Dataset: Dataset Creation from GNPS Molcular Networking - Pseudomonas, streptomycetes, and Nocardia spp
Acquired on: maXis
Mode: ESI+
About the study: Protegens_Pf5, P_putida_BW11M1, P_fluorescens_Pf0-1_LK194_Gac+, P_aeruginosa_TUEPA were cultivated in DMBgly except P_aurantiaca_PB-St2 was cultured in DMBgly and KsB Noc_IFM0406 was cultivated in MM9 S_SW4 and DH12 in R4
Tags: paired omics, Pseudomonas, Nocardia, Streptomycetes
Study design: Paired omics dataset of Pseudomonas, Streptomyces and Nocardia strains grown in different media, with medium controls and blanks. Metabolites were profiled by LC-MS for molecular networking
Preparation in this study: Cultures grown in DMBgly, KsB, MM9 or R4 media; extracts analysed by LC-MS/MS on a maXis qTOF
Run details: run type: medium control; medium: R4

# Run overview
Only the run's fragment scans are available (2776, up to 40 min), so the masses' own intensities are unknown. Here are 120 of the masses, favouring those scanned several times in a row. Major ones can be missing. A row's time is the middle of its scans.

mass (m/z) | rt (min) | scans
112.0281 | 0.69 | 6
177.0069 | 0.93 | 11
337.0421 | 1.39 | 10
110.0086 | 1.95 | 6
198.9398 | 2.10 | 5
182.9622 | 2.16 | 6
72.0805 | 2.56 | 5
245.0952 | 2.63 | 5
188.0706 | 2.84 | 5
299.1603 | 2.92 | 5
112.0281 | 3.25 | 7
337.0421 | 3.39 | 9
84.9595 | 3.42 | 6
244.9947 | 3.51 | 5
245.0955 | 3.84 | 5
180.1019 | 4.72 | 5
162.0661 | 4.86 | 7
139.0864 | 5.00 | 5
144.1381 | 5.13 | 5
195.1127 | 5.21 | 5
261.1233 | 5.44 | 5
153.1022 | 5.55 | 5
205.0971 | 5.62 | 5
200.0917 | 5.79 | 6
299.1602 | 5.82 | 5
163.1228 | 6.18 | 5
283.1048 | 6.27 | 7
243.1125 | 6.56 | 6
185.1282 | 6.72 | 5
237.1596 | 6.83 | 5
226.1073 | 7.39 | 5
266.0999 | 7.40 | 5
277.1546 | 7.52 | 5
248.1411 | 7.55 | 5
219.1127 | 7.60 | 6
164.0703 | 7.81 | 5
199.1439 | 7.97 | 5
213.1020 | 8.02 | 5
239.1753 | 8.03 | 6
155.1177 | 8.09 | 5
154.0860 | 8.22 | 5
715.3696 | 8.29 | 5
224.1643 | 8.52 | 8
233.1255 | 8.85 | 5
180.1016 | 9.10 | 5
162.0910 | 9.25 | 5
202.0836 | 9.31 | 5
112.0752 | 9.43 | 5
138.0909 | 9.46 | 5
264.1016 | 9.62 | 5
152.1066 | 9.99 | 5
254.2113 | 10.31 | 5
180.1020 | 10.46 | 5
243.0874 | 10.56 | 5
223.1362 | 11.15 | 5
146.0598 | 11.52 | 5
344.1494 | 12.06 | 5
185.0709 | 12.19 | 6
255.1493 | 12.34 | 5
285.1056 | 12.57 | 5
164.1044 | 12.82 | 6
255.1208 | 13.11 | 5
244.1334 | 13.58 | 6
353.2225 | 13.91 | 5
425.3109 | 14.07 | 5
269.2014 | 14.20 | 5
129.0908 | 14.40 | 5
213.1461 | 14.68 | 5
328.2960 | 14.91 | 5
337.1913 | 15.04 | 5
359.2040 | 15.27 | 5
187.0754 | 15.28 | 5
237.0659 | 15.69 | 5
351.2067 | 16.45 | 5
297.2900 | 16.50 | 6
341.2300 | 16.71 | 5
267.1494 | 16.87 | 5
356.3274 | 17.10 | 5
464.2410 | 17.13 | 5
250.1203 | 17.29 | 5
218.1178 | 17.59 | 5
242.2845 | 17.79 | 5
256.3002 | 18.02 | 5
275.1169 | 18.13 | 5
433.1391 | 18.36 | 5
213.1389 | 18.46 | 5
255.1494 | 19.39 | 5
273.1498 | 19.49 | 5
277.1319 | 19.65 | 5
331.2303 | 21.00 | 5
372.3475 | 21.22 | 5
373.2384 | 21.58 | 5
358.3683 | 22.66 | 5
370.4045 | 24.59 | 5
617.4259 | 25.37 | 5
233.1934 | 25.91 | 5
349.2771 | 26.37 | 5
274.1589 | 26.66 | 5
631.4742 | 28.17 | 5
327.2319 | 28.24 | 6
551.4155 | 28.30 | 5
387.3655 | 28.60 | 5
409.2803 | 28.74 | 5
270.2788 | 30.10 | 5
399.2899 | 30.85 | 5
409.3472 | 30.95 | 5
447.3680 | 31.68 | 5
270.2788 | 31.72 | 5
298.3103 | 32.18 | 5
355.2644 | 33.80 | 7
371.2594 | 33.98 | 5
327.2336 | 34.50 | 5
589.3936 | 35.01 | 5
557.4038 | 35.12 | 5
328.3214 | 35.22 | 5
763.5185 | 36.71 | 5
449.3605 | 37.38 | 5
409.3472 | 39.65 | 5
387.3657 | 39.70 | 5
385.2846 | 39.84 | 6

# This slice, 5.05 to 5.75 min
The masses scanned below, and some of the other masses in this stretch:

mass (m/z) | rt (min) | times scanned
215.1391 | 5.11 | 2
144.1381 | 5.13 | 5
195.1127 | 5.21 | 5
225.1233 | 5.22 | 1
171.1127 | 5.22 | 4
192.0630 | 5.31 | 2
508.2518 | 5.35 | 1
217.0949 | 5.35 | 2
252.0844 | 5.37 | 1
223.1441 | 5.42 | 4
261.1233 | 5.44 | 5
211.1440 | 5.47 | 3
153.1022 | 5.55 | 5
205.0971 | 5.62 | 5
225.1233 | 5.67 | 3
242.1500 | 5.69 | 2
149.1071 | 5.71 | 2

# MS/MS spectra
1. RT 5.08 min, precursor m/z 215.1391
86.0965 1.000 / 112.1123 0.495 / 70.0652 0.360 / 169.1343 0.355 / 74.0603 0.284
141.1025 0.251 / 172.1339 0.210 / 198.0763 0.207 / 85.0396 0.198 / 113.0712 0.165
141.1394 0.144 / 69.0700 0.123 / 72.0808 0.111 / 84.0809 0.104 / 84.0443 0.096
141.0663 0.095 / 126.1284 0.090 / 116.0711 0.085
Ion C10H19N2O3+, likely [M+H]+ of C10H18N2O3; structure open.
Assigned peaks: 69.0700 = C5H9+ (C5H10N2O3 lost); 70.0652 = C4H8N+ (C6H11NO3 lost); 72.0808 = C4H10N+ (C6H9NO3 lost); 74.0603 = C3H8NO+ (C7H11NO2 lost); 84.0443 = C4H6NO+ (C6H13NO2 lost); 84.0809 = C5H10N+ (C5H9NO3 lost); 85.0396 = C3H5N2O+ (C7H14O2 lost); 86.0965 = C5H12N+ (C5H7NO3 lost); 112.1123 = C7H14N+ (C3H5NO3 lost); 113.0712 = C5H9N2O+ (C5H10O2 lost); 116.0711 = C5H10NO2+ (C5H9NO lost); 126.1284 = C8H16N+ (C2H3NO3 lost); 141.0663 = C6H9N2O2+ (C4H10O lost); 141.1025 = C7H13N2O+ (C3H6O2 lost); 141.1394 = C8H17N2+ (C2H2O3 lost); 169.1343 = C9H17N2O+ (CH2O2 lost); 172.1339 = C9H18NO2+ (HNCO lost)

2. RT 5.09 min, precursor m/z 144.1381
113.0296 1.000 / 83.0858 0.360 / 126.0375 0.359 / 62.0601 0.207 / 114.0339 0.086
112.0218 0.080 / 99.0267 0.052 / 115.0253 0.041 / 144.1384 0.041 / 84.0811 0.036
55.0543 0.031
Ion C8H18NO+, likely [M+H]+ of C8H17NO; structure open. Much of the strong signal is not assigned to this ion.

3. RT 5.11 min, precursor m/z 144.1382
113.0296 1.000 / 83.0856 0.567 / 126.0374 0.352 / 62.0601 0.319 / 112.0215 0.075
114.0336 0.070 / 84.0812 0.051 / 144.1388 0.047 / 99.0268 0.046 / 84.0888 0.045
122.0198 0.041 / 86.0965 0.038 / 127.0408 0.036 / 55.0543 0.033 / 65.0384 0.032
Ion C8H18NO+, likely [M+H]+ of C8H17NO; structure open.

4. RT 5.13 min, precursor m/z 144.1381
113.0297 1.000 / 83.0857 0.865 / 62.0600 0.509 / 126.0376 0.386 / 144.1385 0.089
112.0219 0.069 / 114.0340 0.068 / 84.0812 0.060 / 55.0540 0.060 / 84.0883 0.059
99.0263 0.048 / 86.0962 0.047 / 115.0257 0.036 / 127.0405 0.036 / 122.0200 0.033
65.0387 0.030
Ion C8H18NO+, likely [M+H]+ of C8H17NO; structure open.

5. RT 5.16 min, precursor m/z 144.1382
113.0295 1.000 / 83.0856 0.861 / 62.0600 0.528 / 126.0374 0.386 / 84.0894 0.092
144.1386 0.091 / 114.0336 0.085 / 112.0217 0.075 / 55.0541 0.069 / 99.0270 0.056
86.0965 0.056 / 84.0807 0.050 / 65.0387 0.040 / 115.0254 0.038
Ion C8H18NO+, likely [M+H]+ of C8H17NO; structure open.
Assigned peaks: 55.0541 = C4H7+ (C4H11NO lost); 62.0600 = C2H8NO+ (C6H10 lost); 83.0856 = C6H11+ (C2H7NO lost); 84.0807 = C5H10N+ (C3H8O lost); 86.0965 = C5H12N+ (C3H6O lost); 144.1386 = precursor
Structure candidates for C8H17NO [M+H]+, most likely first: 2-(cyclohexylamino)ethanol, OCCNC1CCCCC1: 0.11; something else: 0.89

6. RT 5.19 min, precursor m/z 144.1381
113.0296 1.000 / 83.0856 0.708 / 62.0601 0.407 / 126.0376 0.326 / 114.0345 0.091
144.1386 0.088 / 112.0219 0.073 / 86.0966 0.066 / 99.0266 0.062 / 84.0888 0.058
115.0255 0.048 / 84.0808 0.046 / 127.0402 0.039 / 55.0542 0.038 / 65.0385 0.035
Ion C8H18NO+, likely [M+H]+ of C8H17NO; structure open.

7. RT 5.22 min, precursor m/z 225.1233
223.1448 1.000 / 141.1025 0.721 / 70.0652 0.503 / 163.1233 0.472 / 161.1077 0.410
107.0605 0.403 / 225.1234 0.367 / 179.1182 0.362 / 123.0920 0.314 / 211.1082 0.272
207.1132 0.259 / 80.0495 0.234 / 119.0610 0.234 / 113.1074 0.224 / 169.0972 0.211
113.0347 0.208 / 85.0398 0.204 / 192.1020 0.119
Ion C11H17N2O3+, likely [M+H]+ of C11H16N2O3; structure open.
Assigned peaks: 70.0652 = C4H8N+ (C7H9NO3 lost); 80.0495 = C5H6N+ (C6H11NO3 lost); 85.0398 = C3H5N2O+ (C8H12O2 lost); 107.0605 = C6H7N2+ (C5H10O3 lost); 113.0347 = C4H5N2O2+ (C7H12O lost); 113.1074 = C6H13N2+ (C5H4O3 lost); 119.0610 = C7H7N2+ (C4H10O3 lost); 123.0920 = C7H11N2+ (C4H6O3 lost); 141.1025 = C7H13N2O+ (C4H4O2 lost); 161.1077 = C10H13N2+ (CH2O2 + H2O lost); 163.1233 = C10H15N2+ (CH2O3 lost); 169.0972 = C8H13N2O2+ (C3H4O lost); 179.1182 = C10H15N2O+ (CH2O2 lost); 207.1132 = C11H15N2O2+ (H2O lost); 211.1082 = C10H15N2O3+ (CH2 lost); 225.1234 = precursor

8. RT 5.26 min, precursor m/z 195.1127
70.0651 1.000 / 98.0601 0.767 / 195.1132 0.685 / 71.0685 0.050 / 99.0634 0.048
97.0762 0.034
Composition C10H15N2O2+; not identified further.
Assigned peaks: 70.0651 = C4H8N+ (C6H7NO2 lost); 98.0601 = C5H8NO+ (C5H7NO lost); 195.1132 = precursor

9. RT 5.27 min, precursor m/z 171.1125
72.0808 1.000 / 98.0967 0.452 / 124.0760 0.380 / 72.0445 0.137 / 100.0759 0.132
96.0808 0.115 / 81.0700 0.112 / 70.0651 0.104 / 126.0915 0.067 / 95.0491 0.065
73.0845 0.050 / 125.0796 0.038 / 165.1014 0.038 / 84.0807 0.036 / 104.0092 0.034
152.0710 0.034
Ion C8H15N2O2+, likely [M+H]+ of C8H14N2O2; structure open. Likely class: Carboxylic acids and derivatives.
Assigned peaks: 70.0651 = C4H8N+ (C4H7NO2 lost); 72.0445 = C3H6NO+ (C5H9NO lost); 72.0808 = C4H10N+ (C4H5NO2 lost); 81.0700 = C6H9+ (C2H6N2O2 lost); 95.0491 = C6H7O+ (C2H8N2O lost); 96.0808 = C6H10N+ (C2H5NO2 lost); 98.0967 = C6H12N+ (C2H3NO2 lost); 100.0759 = C5H10NO+ (C3H5NO lost); 124.0760 = C7H10NO+ (CH5NO lost); 126.0915 = C7H12NO+ (CH3NO lost)
Structure candidates for C8H14N2O2 [M+H]+, most likely first: 2-methyl-5-propan-2-yl-2,5-dihydropyrazine-3,6-diol, CC1N=C(O)C(C(C)C)N=C1O: 0.19; 2-(2-hydroxyethyl)-4-propan-2-yl-1,4-dihydroimidazol-5-one, CC(C)C1N=C(CCO)NC1=O: 0.04; 3-methyl-6-propylpiperazine-2,5-dione, CCCC1NC(=O)C(C)NC1=O: 0.04; something else: 0.73

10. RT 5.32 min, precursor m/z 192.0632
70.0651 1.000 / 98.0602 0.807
Tentative composition C8H11NNaO3+. This ion alone may not settle the call.
Assigned peaks: 70.0651 = C4H8N+ (C4H3NaO3 lost); 98.0602 = C5H8NO+ (C3H3NaO2 lost)

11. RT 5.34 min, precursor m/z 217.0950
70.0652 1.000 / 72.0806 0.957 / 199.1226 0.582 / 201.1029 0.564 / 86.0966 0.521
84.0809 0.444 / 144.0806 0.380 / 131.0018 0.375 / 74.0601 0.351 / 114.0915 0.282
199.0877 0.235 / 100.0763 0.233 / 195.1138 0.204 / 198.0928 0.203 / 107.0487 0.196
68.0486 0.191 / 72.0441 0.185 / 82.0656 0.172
Fragments with one fitting formula: 144.0806 C10H10N+, 100.0763 C5H10NO+, 86.0966 C5H12N+, 84.0809 C5H10N+, 82.0656 C5H8N+, 74.0601 C3H8NO+, 72.0806 C4H10N+, 72.0441 C3H6NO+, 70.0652 C4H8N+. Possible markers: 86.0966 (leucine or isoleucine immonium), 84.0809 (lysine or pipecolate immonium), 70.0652 (proline immonium).

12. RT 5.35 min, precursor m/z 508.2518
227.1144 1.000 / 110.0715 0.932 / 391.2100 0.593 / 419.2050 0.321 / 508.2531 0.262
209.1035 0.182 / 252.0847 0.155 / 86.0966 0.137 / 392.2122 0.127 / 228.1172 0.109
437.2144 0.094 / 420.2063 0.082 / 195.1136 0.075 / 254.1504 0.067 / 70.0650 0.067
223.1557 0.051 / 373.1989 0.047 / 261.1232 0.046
Ion C22H34N7O7+, likely [M+H]+ of C22H33N7O7; structure open. Likely class: Polypeptides.
Assigned peaks: 70.0650 = C4H8N+; 86.0966 = C5H12N+; 110.0715 = C5H8N3+; 195.1136 = C10H15N2O2+; 254.1504 = C12H20N3O3+; 261.1232 = C14H17N2O3+; 391.2100 = C18H27N6O4+ (C4H7NO3 lost); 419.2050 = C19H27N6O5+ (C3H7NO2 lost); 437.2144 = C19H29N6O6+ (C3H5NO lost); 508.2531 = precursor
Structure candidates for C22H33N7O7 [M+H]+, most likely first: CC(C)CC(NC(=O)CNC(=O)C1CCC(=O)N1)C(=O)NC(Cc1cnc[nH]1)C(=O)NC(C)C(=O)O (in silico): 0.12; CCC(C)C(NC(=O)CNC(=O)C1CCC(=O)N1)C(=O)NC(Cc1cnc[nH]1)C(=O)NC(C)C(=O)O (in silico): 0.07; something else: 0.81

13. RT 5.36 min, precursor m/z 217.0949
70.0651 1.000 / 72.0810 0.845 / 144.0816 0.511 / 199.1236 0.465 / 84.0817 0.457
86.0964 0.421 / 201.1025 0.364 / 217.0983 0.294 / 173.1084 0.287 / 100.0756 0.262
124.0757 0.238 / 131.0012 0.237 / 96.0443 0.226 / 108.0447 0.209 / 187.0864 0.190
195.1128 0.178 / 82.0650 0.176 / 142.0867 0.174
Fragments with one fitting formula: 86.0964 C5H12N+, 84.0817 C5H10N+, 82.0650 C5H8N+, 72.0810 C4H10N+, 70.0651 C4H8N+. Possible markers: 86.0964 (leucine or isoleucine immonium), 84.0817 (lysine or pipecolate immonium), 70.0651 (proline immonium).

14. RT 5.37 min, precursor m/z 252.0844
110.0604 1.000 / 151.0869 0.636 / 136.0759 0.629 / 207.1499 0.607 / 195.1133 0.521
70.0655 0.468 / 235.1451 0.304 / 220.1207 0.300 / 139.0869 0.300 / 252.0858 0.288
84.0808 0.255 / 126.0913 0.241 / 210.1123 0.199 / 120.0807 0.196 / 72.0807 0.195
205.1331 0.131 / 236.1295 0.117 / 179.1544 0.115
Tentative composition C10H15NNaO5+. This ion alone may not settle the call.

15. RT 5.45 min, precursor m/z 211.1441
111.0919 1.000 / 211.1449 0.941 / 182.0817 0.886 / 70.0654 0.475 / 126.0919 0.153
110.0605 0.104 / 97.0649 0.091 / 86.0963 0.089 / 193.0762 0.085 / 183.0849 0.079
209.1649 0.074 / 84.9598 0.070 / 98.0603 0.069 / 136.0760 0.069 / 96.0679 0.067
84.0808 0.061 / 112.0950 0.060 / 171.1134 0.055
Ion C11H19N2O2+, likely [M+H]+ of C11H18N2O2; structure open.
Assigned peaks: 70.0654 = C4H8N+ (C7H11NO2 lost); 84.0808 = C5H10N+ (C6H9NO2 lost); 86.0963 = C5H12N+ (C6H7NO2 lost); 97.0649 = C6H9O+ (C5H10N2O lost); 98.0603 = C5H8NO+ (C6H11NO lost); 110.0605 = C6H8NO+ (C5H11NO lost); 111.0919 = C6H11N2+ (C5H8O2 lost); 126.0919 = C7H12NO+ (C4H7NO lost); 136.0760 = C8H10NO+ (C3H9NO lost); 171.1134 = C8H15N2O2+ (C3H4 lost); 211.1449 = precursor

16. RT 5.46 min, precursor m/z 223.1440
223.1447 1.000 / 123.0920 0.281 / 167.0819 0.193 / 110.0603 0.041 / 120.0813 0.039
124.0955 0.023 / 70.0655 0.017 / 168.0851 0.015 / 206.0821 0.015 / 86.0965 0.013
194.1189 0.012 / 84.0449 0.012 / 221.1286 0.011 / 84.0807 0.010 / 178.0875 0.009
Composition C12H19N2O2+; not identified further.
Assigned peaks: 70.0655 = C4H8N+ (C8H11NO2 lost); 84.0449 = C4H6NO+ (C8H13NO lost); 86.0965 = C5H12N+ (C7H7NO2 lost); 110.0603 = C6H8NO+ (C6H11NO lost); 120.0813 = C8H10N+ (C4H9NO2 lost); 123.0920 = C7H11N2+ (C5H8O2 lost); 167.0819 = C8H11N2O2+ (C4H8 lost); 194.1189 = C11H16NO2+ (CH3N lost); 223.1447 = precursor

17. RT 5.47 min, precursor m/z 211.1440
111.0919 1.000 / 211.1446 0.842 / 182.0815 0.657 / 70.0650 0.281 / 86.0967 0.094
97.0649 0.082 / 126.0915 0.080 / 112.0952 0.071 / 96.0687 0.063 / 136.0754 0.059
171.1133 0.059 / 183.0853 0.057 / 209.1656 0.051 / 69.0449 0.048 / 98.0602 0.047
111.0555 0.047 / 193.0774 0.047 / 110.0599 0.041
Ion C11H19N2O2+, likely [M+H]+ of C11H18N2O2; structure open.
Assigned peaks: 69.0449 = C3H5N2+ (C8H14O2 lost); 70.0650 = C4H8N+ (C7H11NO2 lost); 86.0967 = C5H12N+ (C6H7NO2 lost); 97.0649 = C6H9O+ (C5H10N2O lost); 98.0602 = C5H8NO+ (C6H11NO lost); 110.0599 = C6H8NO+ (C5H11NO lost); 111.0555 = C5H7N2O+ (C6H12O lost); 111.0919 = C6H11N2+ (C5H8O2 lost); 126.0915 = C7H12NO+ (C4H7NO lost); 136.0754 = C8H10NO+ (C3H9NO lost); 171.1133 = C8H15N2O2+ (C3H4 lost); 211.1446 = precursor

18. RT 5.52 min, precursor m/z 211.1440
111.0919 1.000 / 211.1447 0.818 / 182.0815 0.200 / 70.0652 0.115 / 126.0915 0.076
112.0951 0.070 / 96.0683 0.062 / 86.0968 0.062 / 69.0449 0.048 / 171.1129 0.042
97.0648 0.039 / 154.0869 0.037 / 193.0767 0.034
Ion C11H19N2O2+, likely [M+H]+ of C11H18N2O2; structure open.
Assigned peaks: 69.0449 = C3H5N2+ (C8H14O2 lost); 70.0652 = C4H8N+ (C7H11NO2 lost); 86.0968 = C5H12N+ (C6H7NO2 lost); 111.0919 = C6H11N2+ (C5H8O2 lost); 126.0915 = C7H12NO+ (C4H7NO lost); 171.1129 = C8H15N2O2+ (C3H4 lost); 211.1447 = precursor

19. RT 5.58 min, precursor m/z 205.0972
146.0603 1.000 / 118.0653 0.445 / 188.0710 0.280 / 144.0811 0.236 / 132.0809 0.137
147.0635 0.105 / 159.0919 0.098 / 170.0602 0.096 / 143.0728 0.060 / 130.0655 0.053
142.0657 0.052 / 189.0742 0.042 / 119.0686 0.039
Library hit: Tryptophan; C11H12N2O2; [M+H]+; NC(Cc1c[nH]c2ccccc12)C(=O)O. Stereochemistry is not determined. Class: Indoles and derivatives.
Assigned peaks: 118.0653 = C8H8N+ (C3H5NO2 lost); 130.0655 = C9H8N+ indolylmethyl (quinolinium); 132.0809 = C9H10N+ (C2H3NO2 lost); 142.0657 = C10H8N+ (CH5NO2 lost); 144.0811 = C10H10N+ (CH3NO2 lost); 146.0603 = C9H8NO+ (C2H5NO lost); 159.0919 = C10H11N2+ tryptophan immonium; 170.0602 = C11H8NO+ (H2O + NH3 lost); 188.0710 = C11H10NO2+ (NH3 lost)

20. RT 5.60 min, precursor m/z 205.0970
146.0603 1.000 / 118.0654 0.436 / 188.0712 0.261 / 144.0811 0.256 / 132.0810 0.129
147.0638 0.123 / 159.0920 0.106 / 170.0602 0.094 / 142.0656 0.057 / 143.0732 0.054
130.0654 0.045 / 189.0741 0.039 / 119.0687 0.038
Putatively Tryptophan (C11H12N2O2, [M+H]+): [nH]1cc(CC(N)C(=O)O)c2ccccc12. Belongs to Indoles and derivatives.
Assigned peaks: 118.0654 = C8H8N+ (C3H5NO2 lost); 130.0654 = C9H8N+ indolylmethyl (quinolinium); 132.0810 = C9H10N+ (C2H3NO2 lost); 142.0656 = C10H8N+ (CH5NO2 lost); 144.0811 = C10H10N+ (CH3NO2 lost); 146.0603 = C9H8NO+ (C2H5NO lost); 159.0920 = C10H11N2+ tryptophan immonium; 170.0602 = C11H8NO+ (H2O + NH3 lost); 188.0712 = C11H10NO2+ (NH3 lost)

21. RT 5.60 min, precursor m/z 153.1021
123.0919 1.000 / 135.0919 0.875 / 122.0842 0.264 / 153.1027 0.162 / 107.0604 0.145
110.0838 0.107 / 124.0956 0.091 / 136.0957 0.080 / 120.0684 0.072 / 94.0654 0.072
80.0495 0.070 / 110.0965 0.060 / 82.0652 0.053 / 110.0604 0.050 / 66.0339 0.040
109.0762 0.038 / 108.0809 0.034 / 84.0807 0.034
Composition C8H13N2O+; not identified further.
Assigned peaks: 80.0495 = C5H6N+ (C3H7NO lost); 82.0652 = C5H8N+ (C3H5NO lost); 94.0654 = C6H8N+ (C2H5NO lost); 107.0604 = C6H7N2+ (C2H6O lost); 110.0604 = C6H8NO+ (C2H5N lost); 110.0965 = C7H12N+ (HNCO lost); 122.0842 = C7H10N2+•; 123.0919 = C7H11N2+ (CH2O lost); 135.0919 = C8H11N2+ (H2O lost); 153.1027 = precursor

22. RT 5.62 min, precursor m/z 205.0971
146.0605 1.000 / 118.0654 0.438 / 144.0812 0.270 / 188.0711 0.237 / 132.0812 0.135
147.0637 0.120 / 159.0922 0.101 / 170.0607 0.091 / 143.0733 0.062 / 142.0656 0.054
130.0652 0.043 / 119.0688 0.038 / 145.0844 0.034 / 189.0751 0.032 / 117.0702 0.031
[M+H]+ of Tryptophan (C11H12N2O2); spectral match. c1ccc2[nH]cc(CC(N)C(=O)O)c2c1. Belongs to Indoles and derivatives.
Assigned peaks: 117.0702 = C9H9+ (C2H4N2O2 lost); 118.0654 = C8H8N+ (C3H5NO2 lost); 130.0652 = C9H8N+ indolylmethyl (quinolinium); 132.0812 = C9H10N+ (C2H3NO2 lost); 142.0656 = C10H8N+ (CH5NO2 lost); 144.0812 = C10H10N+ (CH3NO2 lost); 146.0605 = C9H8NO+ (C2H5NO lost); 159.0922 = C10H11N2+ tryptophan immonium; 170.0607 = C11H8NO+ (H2O + NH3 lost); 188.0711 = C11H10NO2+ (NH3 lost)

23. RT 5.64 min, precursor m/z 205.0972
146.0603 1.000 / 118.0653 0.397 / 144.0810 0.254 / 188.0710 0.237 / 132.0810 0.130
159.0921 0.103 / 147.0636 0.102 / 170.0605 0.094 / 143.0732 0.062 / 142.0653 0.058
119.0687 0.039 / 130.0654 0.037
[M+H]+ of Tryptophan (C11H12N2O2); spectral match. C(N)(Cc1c[nH]c2ccccc12)C(=O)O A positional isomer or stereoisomer could give the same spectrum. Compound class: Organoheterocyclic compounds > Indoles and derivatives.
Assigned peaks: 118.0653 = C8H8N+ (C3H5NO2 lost); 130.0654 = C9H8N+ indolylmethyl (quinolinium); 132.0810 = C9H10N+ (C2H3NO2 lost); 142.0653 = C10H8N+ (CH5NO2 lost); 144.0810 = C10H10N+ (CH3NO2 lost); 146.0603 = C9H8NO+ (C2H5NO lost); 159.0921 = C10H11N2+ tryptophan immonium; 170.0605 = C11H8NO+ (H2O + NH3 lost); 188.0710 = C11H10NO2+ (NH3 lost)

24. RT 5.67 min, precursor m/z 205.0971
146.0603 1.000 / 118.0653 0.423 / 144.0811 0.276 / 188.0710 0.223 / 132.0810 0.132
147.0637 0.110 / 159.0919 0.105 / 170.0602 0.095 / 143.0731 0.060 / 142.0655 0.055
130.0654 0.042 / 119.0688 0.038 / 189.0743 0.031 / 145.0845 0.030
Level 2: Tryptophan | C11H12N2O2 | [M+H]+ | NC(Cc1c[nH]c2ccccc12)C(=O)O A positional isomer or stereoisomer could give the same spectrum. Compound class: Organoheterocyclic compounds / Indoles and derivatives.
Assigned peaks: 118.0653 = C8H8N+ (C3H5NO2 lost); 130.0654 = C9H8N+ indolylmethyl (quinolinium); 132.0810 = C9H10N+ (C2H3NO2 lost); 142.0655 = C10H8N+ (CH5NO2 lost); 144.0811 = C10H10N+ (CH3NO2 lost); 146.0603 = C9H8NO+ (C2H5NO lost); 159.0919 = C10H11N2+ tryptophan immonium; 170.0602 = C11H8NO+ (H2O + NH3 lost); 188.0710 = C11H10NO2+ (NH3 lost)

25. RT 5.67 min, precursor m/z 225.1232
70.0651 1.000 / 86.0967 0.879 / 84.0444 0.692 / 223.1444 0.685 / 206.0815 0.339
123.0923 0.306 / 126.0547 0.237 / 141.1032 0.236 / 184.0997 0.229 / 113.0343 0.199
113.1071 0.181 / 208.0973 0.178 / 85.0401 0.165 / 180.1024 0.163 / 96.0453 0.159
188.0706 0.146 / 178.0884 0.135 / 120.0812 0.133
Ion C11H17N2O3+, likely [M+H]+ of C11H16N2O3; structure open.
Assigned peaks: 70.0651 = C4H8N+ (C7H9NO3 lost); 84.0444 = C4H6NO+ (C7H11NO2 lost); 85.0401 = C3H5N2O+ (C8H12O2 lost); 86.0967 = C5H12N+ (C6H5NO3 lost); 96.0453 = C5H6NO+ (C6H11NO2 lost); 113.0343 = C4H5N2O2+ (C7H12O lost); 113.1071 = C6H13N2+ (C5H4O3 lost); 120.0812 = C8H10N+ (C3H7NO3 lost); 123.0923 = C7H11N2+ (C4H6O3 lost); 126.0547 = C6H8NO2+ (C5H9NO lost); 141.1032 = C7H13N2O+ (C4H4O2 lost); 180.1024 = C10H14NO2+ (CH3NO lost); 208.0973 = C11H14NO3+ (NH3 lost)

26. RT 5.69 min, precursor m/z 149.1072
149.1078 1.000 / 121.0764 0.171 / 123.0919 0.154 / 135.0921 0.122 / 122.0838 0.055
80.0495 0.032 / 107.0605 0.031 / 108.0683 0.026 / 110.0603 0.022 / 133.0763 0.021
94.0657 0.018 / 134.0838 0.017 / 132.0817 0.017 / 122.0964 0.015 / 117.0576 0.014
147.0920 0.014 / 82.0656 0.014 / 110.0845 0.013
Composition C9H13N2+; not identified further.
Assigned peaks: 80.0495 = C5H6N+ (C4H7N lost); 82.0656 = C5H8N+ (C4H5N lost); 94.0657 = C6H8N+ (C3H5N lost); 107.0605 = C6H7N2+ (C3H6 lost); 108.0683 = C6H8N2+•; 121.0764 = C7H9N2+ (C2H4 lost); 122.0838 = C7H10N2+•; 122.0964 = C8H12N+ (HCN lost); 123.0919 = C7H11N2+ (C2H2 lost); 132.0817 = C9H10N+ (NH3 lost); 133.0763 = C8H9N2+ (CH4 lost); 134.0838 = C8H10N2+•; 135.0921 = C8H11N2+ (CH2 lost); 149.1078 = precursor

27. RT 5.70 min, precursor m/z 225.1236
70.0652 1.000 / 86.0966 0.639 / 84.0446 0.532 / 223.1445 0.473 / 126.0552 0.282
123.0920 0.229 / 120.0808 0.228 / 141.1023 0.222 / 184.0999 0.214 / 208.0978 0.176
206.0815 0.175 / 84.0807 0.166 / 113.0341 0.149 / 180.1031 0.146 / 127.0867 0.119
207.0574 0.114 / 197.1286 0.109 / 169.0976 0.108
Ion C11H17N2O3+, likely [M+H]+ of C11H16N2O3; structure open.
Assigned peaks: 70.0652 = C4H8N+ (C7H9NO3 lost); 84.0446 = C4H6NO+ (C7H11NO2 lost); 84.0807 = C5H10N+ (C6H7NO3 lost); 86.0966 = C5H12N+ (C6H5NO3 lost); 113.0341 = C4H5N2O2+ (C7H12O lost); 120.0808 = C8H10N+ (C3H7NO3 lost); 123.0920 = C7H11N2+ (C4H6O3 lost); 126.0552 = C6H8NO2+ (C5H9NO lost); 127.0867 = C6H11N2O+ (C5H6O2 lost); 141.1023 = C7H13N2O+ (C4H4O2 lost); 169.0976 = C8H13N2O2+ (C3H4O lost); 180.1031 = C10H14NO2+ (CH3NO lost); 197.1286 = C10H17N2O2+ (CO lost); 208.0978 = C11H14NO3+ (NH3 lost)

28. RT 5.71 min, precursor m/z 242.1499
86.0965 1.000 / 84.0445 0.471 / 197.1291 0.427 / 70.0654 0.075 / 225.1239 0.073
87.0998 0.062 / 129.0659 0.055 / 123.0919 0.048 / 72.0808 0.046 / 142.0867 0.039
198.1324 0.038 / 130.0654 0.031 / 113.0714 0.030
[M+H]+ of C11H19N3O3; a weak lead is CC(C)CC1NC(=O)C(CCC(N)=O)NC1=O or something close to it. Likely class: Carboxylic acids and derivatives.
Assigned peaks: 70.0654 = C4H8N+ (C7H12N2O3 lost); 72.0808 = C4H10N+ (C7H10N2O3 lost); 84.0445 = C4H6NO+ (C7H14N2O2 lost); 86.0965 = C5H12N+ (C6H8N2O3 lost); 123.0919 = C7H11N2+ (C4H9NO3 lost); 129.0659 = C5H9N2O2+ (C6H11NO lost); 197.1291 = C10H17N2O2+ (CH3NO lost); 225.1239 = C11H17N2O3+ (NH3 lost)

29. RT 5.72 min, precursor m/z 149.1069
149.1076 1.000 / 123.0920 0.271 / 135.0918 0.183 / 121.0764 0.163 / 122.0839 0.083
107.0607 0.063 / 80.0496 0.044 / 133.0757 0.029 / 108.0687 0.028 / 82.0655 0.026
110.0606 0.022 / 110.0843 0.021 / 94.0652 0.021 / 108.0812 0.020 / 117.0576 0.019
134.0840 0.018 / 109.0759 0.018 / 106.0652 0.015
Composition C9H13N2+; not identified further.
Assigned peaks: 80.0496 = C5H6N+ (C4H7N lost); 82.0655 = C5H8N+ (C4H5N lost); 94.0652 = C6H8N+ (C3H5N lost); 106.0652 = C7H8N+ (C2H5N lost); 107.0607 = C6H7N2+ (C3H6 lost); 108.0687 = C6H8N2+•; 108.0812 = C7H10N+ (C2H3N lost); 109.0759 = C6H9N2+ (C3H4 lost); 121.0764 = C7H9N2+ (C2H4 lost); 122.0839 = C7H10N2+•; 123.0920 = C7H11N2+ (C2H2 lost); 133.0757 = C8H9N2+ (CH4 lost); 135.0918 = C8H11N2+ (CH2 lost); 149.1076 = precursor

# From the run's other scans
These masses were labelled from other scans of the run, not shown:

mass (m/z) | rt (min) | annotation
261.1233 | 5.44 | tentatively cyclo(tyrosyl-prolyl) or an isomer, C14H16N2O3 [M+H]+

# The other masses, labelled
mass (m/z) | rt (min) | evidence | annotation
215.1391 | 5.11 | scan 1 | probably C10H18N2O3 [M+H]+
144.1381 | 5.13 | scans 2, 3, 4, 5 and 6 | probably C8H17NO [M+H]+ (the spectrum may be mixed)
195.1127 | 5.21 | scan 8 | C10H15N2O2+
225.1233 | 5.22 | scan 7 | probably C11H16N2O3 [M+H]+
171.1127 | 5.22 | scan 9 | probably C8H14N2O2 [M+H]+
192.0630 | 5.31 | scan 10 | tentatively C8H11NNaO3+
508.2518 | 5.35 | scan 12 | probably C22H33N7O7 [M+H]+
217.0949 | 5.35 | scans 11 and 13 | unassigned
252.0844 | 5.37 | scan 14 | tentatively C10H15NNaO5+
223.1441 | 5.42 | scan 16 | C12H19N2O2+
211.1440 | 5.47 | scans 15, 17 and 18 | probably C11H18N2O2 [M+H]+
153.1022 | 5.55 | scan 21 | C8H13N2O+
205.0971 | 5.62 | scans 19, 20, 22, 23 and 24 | putatively Tryptophan, C11H12N2O2 [M+H]+
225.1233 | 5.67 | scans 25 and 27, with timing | probably [M+H-NH3]+ of the molecule that gives 242.1500 (tentatively CC(C)CC1NC(=O)C(CCC(N)=O)NC1=O or an isomer)
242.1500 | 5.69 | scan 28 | tentatively CC(C)CC1NC(=O)C(CCC(N)=O)NC1=O or an isomer, C11H19N3O3 [M+H]+
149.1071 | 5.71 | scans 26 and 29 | C9H13N2+

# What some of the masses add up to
- At 5.69 min, 2 masses probably come from one molecule, tentatively CC(C)CC1NC(=O)C(CCC(N)=O)NC1=O or an isomer (C11H19N3O3): 242.1500 [M+H]+ and 225.1233 [M+H-NH3]+.